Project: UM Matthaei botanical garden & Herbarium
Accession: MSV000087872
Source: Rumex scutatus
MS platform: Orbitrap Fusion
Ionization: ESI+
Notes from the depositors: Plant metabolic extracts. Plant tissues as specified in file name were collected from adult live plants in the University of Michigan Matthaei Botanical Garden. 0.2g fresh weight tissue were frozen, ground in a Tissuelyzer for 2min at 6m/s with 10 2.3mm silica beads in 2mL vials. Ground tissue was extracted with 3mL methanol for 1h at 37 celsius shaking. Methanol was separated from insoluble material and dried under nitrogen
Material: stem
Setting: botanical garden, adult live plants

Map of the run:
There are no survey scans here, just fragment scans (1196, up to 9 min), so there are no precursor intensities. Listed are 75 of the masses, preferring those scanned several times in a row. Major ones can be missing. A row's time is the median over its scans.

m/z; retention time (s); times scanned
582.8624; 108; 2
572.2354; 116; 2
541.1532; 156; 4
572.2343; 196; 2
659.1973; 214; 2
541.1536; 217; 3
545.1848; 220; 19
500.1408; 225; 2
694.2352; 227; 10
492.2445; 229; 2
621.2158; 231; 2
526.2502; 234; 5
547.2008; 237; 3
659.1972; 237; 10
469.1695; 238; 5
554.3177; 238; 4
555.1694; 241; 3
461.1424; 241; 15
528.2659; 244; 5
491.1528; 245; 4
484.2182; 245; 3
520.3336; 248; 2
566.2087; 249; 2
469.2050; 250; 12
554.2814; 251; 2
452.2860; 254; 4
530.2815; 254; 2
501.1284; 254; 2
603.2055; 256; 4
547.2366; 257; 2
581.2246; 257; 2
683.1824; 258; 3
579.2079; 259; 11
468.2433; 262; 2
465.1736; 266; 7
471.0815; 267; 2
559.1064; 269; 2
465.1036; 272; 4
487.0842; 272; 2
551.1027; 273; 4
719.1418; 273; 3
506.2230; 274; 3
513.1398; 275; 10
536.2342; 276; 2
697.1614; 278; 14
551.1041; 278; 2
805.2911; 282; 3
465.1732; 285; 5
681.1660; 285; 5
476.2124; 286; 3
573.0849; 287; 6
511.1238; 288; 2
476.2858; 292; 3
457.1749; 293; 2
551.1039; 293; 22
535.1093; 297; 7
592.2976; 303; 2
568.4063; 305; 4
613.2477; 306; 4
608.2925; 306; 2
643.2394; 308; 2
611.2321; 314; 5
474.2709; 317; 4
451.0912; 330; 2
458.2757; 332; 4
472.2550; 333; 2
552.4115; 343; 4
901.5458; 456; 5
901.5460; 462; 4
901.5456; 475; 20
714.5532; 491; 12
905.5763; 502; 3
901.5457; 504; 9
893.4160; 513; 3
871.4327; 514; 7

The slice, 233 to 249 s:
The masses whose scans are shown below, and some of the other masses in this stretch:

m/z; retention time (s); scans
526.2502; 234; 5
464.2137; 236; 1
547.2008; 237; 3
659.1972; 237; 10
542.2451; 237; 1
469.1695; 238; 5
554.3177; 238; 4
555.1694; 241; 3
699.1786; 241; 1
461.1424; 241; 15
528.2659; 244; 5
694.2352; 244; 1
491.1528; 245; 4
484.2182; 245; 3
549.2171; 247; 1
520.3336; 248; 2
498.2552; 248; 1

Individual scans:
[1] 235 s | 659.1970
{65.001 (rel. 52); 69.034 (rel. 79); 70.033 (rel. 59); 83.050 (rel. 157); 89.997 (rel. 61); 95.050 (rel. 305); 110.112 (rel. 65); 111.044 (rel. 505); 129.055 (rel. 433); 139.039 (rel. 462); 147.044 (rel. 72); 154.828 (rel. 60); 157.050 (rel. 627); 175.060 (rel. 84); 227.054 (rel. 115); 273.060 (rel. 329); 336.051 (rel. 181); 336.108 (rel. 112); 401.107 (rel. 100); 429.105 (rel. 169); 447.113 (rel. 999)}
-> Fragments with one fitting formula: 129.055 C6H9O3+, 111.044 C6H7O2+, 95.050 C6H7O+, 83.050 C5H7O+, 69.034 C4H5O+. Ranked ion formulas (unconfirmed): C24H39N2O17S+, score 0.13.

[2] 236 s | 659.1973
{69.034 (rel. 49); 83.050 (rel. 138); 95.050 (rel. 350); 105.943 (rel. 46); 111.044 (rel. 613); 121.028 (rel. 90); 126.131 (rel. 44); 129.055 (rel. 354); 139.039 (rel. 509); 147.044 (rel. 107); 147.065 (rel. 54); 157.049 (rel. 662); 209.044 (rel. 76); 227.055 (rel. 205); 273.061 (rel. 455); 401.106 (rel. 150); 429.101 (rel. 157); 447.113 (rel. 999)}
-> Fragments with one fitting formula: 139.039 C7H7O3+, 129.055 C6H9O3+, 111.044 C6H7O2+, 95.050 C6H7O+, 83.050 C5H7O+. Ranked ion formulas (unconfirmed): C32H35O15+, score 0.81. Top candidate: [M+H]+ of C32H34O15.

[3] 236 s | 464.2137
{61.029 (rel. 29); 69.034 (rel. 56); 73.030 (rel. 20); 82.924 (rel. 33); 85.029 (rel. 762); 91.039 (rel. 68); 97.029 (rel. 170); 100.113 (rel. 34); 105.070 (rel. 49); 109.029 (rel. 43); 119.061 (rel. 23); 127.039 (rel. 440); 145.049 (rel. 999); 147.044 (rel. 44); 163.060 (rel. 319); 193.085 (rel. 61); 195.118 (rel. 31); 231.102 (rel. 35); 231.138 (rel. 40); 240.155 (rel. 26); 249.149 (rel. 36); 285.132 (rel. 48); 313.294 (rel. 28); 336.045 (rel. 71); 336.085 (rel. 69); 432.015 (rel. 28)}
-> Assigned product ions: 145.049 C6H9O4+, 127.039 C6H7O3+, 85.029 C4H5O2+. C20H34NO11+; most likely C20H30O11 as [M+NH4]+. No structure assigned. (p = 0.98). Likely class: Organooxygen compounds.
Candidates for C20H30O11 [M+NH4]+, with the chance of each:
- 13% OCC1OC(OCC2OC(OCCc3ccccc3)C(O)C(O)C2O)C(O)C(O)C1O
- 7% Phenethyl sophoroside, OCC1OC(OC2C(OCCc3ccccc3)OC(CO)C(O)C2O)C(O)C(O)C1O
- 80% other

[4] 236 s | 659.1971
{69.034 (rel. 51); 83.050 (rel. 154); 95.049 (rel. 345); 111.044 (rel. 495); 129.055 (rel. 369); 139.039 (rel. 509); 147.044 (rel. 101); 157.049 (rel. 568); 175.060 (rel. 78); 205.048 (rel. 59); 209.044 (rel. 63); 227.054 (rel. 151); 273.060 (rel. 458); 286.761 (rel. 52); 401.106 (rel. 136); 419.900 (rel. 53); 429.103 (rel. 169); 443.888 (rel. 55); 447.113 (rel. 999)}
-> Ranked ion formulas (unconfirmed): C32H35O15+, score 0.87. Top candidate: [M+H]+ of C32H34O15. If C32H35O15+: peaks explained: 447.113 C18H23O13+, 273.060 C11H13O8+, 157.049 C7H9O4+, 139.039 C7H7O3+, 129.055 C6H9O3+, 111.044 C6H7O2+.

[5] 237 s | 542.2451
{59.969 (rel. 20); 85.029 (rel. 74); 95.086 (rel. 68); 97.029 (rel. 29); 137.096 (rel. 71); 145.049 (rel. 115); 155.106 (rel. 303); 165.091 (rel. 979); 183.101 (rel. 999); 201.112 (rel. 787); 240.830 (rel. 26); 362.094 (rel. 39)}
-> C22H40NO14+; most likely C22H36O14 as [M+NH4]+. No structure assigned. (p = 0.99)

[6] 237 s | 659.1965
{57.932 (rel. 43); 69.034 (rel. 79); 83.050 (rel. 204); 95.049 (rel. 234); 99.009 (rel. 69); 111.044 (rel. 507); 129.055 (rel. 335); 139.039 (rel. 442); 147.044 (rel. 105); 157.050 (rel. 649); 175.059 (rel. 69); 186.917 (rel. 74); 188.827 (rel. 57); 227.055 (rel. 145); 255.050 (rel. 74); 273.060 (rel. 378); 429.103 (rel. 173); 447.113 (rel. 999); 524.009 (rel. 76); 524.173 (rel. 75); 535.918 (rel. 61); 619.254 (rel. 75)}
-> Fragments with one fitting formula: 111.044 C6H7O2+, 99.009 C4H3O3+, 95.049 C6H7O+, 83.050 C5H7O+, 69.034 C4H5O+. Ranked ion formulas (unconfirmed): C32H35O15+, score 0.81. Top candidate: [M+H]+ of C32H34O15.

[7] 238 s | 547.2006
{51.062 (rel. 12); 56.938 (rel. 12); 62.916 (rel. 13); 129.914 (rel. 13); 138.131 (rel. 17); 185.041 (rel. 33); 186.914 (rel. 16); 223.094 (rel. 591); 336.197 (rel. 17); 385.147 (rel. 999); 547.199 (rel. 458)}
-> Comes out with scan 5, and together they fit one molecule, C22H36O14, as [M+NH4]+ there and [M+Na]+ here. So this ion is probably C22H36NaO14+.

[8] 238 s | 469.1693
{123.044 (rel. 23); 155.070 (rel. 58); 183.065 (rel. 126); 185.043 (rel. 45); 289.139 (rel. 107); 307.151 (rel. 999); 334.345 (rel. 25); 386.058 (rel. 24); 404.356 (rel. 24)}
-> Comes out with scan 3, and together they fit one molecule, C20H30O11, as [M+NH4]+ there and [M+Na]+ here. That would make the ion C20H30NaO11+.
Candidates for C20H30O11 [M+Na]+, with the chance of each:
- 13% CCCCOC1C=C(CO)C2C(OC3OC(CO)C(O)C(O)C3O)OC=C(C(=O)O)C12
- 87% other

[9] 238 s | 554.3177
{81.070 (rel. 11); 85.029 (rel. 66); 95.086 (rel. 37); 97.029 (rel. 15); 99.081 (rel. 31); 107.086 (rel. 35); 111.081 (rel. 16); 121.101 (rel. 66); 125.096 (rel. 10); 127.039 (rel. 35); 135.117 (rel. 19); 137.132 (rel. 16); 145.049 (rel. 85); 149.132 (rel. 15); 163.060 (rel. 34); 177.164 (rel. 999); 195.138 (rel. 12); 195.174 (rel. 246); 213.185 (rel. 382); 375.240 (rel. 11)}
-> C25H48NO12+; most likely C25H44O12 as [M+NH4]+. No structure assigned. (p = 0.99)

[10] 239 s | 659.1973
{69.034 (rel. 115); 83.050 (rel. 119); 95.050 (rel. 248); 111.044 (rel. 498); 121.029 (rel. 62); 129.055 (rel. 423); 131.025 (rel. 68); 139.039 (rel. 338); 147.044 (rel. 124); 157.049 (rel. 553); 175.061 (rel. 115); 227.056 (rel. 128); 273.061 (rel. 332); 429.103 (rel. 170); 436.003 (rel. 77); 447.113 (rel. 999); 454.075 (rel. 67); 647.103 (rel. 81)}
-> Fragments with one fitting formula: 139.039 C7H7O3+, 129.055 C6H9O3+, 111.044 C6H7O2+, 95.050 C6H7O+, 83.050 C5H7O+. Ranked ion formulas (unconfirmed): C32H35O15+, score 0.89. Top candidate: [M+H]+ of C32H34O15.

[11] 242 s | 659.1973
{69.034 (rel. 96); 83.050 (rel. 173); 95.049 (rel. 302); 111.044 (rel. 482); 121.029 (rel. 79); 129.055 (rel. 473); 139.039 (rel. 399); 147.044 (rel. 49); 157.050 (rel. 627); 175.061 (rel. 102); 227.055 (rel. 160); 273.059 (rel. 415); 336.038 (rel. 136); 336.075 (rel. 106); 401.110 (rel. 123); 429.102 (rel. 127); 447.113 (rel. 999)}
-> Fragments with one fitting formula: 129.055 C6H9O3+, 111.044 C6H7O2+, 95.049 C6H7O+, 83.050 C5H7O+, 69.034 C4H5O+. Ranked ion formulas (unconfirmed): C24H39N2O17S+, score 0.11.

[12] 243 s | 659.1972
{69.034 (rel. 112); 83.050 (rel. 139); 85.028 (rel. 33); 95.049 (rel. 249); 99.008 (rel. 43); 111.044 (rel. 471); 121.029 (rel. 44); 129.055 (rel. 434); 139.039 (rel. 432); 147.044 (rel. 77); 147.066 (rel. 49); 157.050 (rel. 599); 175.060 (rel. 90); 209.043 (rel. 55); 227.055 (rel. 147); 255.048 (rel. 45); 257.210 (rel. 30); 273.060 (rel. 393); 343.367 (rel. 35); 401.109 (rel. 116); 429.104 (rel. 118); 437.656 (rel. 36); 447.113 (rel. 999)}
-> Fragments with one fitting formula: 139.039 C7H7O3+, 129.055 C6H9O3+, 111.044 C6H7O2+, 95.049 C6H7O+, 83.050 C5H7O+. Ranked ion formulas (unconfirmed): C32H35O15+, score 0.80. Top candidate: [M+H]+ of C32H34O15.

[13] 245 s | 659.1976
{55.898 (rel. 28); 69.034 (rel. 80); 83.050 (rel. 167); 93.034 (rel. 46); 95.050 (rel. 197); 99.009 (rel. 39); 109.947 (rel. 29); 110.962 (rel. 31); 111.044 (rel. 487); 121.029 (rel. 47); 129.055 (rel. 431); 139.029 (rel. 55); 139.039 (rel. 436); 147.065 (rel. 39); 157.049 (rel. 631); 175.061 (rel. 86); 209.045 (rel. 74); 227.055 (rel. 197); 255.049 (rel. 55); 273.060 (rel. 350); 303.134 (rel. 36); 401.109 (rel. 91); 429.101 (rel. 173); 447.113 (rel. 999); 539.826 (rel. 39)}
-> Ranked ion formulas (unconfirmed): C32H35O15+, score 0.83. Top candidate: [M+H]+ of C32H34O15. If C32H35O15+: assigned ions: 447.113 C18H23O13+, 157.049 C7H9O4+, 139.039 C7H7O3+, 111.044 C6H7O2+.

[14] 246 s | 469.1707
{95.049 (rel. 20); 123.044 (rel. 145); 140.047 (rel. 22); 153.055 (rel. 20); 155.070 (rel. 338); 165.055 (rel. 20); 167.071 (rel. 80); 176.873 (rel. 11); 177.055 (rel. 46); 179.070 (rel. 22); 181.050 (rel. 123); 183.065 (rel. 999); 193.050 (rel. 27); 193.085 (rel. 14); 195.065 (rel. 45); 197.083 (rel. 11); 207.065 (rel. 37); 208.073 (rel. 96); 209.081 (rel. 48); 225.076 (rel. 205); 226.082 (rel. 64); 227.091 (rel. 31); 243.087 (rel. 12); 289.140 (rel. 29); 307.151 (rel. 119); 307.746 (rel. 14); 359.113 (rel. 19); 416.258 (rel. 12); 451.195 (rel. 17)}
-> Comes out with scan 3, and together they fit one molecule, C20H30O11, as [M+NH4]+ there and [M+Na]+ here. From this scan alone: C22H29O11+; most likely C22H28O11 as [M+H]+. No structure assigned. (p = 0.96).
Candidates for C22H28O11 [M+H]+, with the chance of each:
- 13% COc1cc(C(=O)C(CO)Oc2c(OC)cc(C(O)C(O)CO)cc2OC)cc(OC)c1O (in silico)
- 87% other

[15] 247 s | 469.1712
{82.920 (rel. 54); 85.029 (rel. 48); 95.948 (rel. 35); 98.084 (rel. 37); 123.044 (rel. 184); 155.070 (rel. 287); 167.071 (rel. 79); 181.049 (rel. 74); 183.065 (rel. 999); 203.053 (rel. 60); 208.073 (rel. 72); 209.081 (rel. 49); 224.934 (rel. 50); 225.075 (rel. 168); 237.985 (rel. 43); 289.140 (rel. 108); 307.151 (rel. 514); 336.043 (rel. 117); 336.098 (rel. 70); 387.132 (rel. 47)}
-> Comes out with scan 3, and the two masses fit one molecule, C20H30O11, as [M+NH4]+ there and [M+Na]+ here. Going by this scan only: C22H29O11+; most likely C22H28O11 as [M+H]+. No structure assigned. This scan alone may not settle the call. (p = 0.89).
Candidates for C22H28O11 [M+H]+, with the chance of each:
- 12% COc1cc(C(=O)C(CO)Oc2c(OC)cc(C(O)C(O)CO)cc2OC)cc(OC)c1O (in silico)
- 88% other

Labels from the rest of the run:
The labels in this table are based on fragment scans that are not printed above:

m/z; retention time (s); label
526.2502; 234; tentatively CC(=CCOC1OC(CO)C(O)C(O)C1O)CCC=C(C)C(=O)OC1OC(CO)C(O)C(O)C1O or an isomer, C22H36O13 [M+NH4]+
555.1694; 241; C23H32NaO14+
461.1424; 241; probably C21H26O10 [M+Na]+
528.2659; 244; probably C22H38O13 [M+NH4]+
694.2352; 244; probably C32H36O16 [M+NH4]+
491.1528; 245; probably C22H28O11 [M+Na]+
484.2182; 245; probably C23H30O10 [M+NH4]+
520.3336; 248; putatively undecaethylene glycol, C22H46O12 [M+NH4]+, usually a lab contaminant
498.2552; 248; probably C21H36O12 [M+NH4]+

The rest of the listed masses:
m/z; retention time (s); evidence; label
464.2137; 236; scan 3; probably C20H30O11 [M+NH4]+
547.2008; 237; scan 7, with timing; probably [M+Na]+ of the molecule that gives 542.2451 (C22H36O14)
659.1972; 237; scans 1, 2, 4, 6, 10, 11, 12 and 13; unassigned
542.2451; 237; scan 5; probably C22H36O14 [M+NH4]+
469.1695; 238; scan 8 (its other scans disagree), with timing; probably [M+Na]+ of the molecule that gives 464.2137 (C20H30O11)
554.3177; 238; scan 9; probably C25H44O12 [M+NH4]+
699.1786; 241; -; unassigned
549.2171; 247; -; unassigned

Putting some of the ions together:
- At 236 s, 2 masses probably come from one molecule, C20H30O11: 464.2137 [M+NH4]+ and 469.1695 [M+Na]+.
- At 237 s, 2 masses probably come from one molecule, C22H36O14: 542.2451 [M+NH4]+ and 547.2008 [M+Na]+.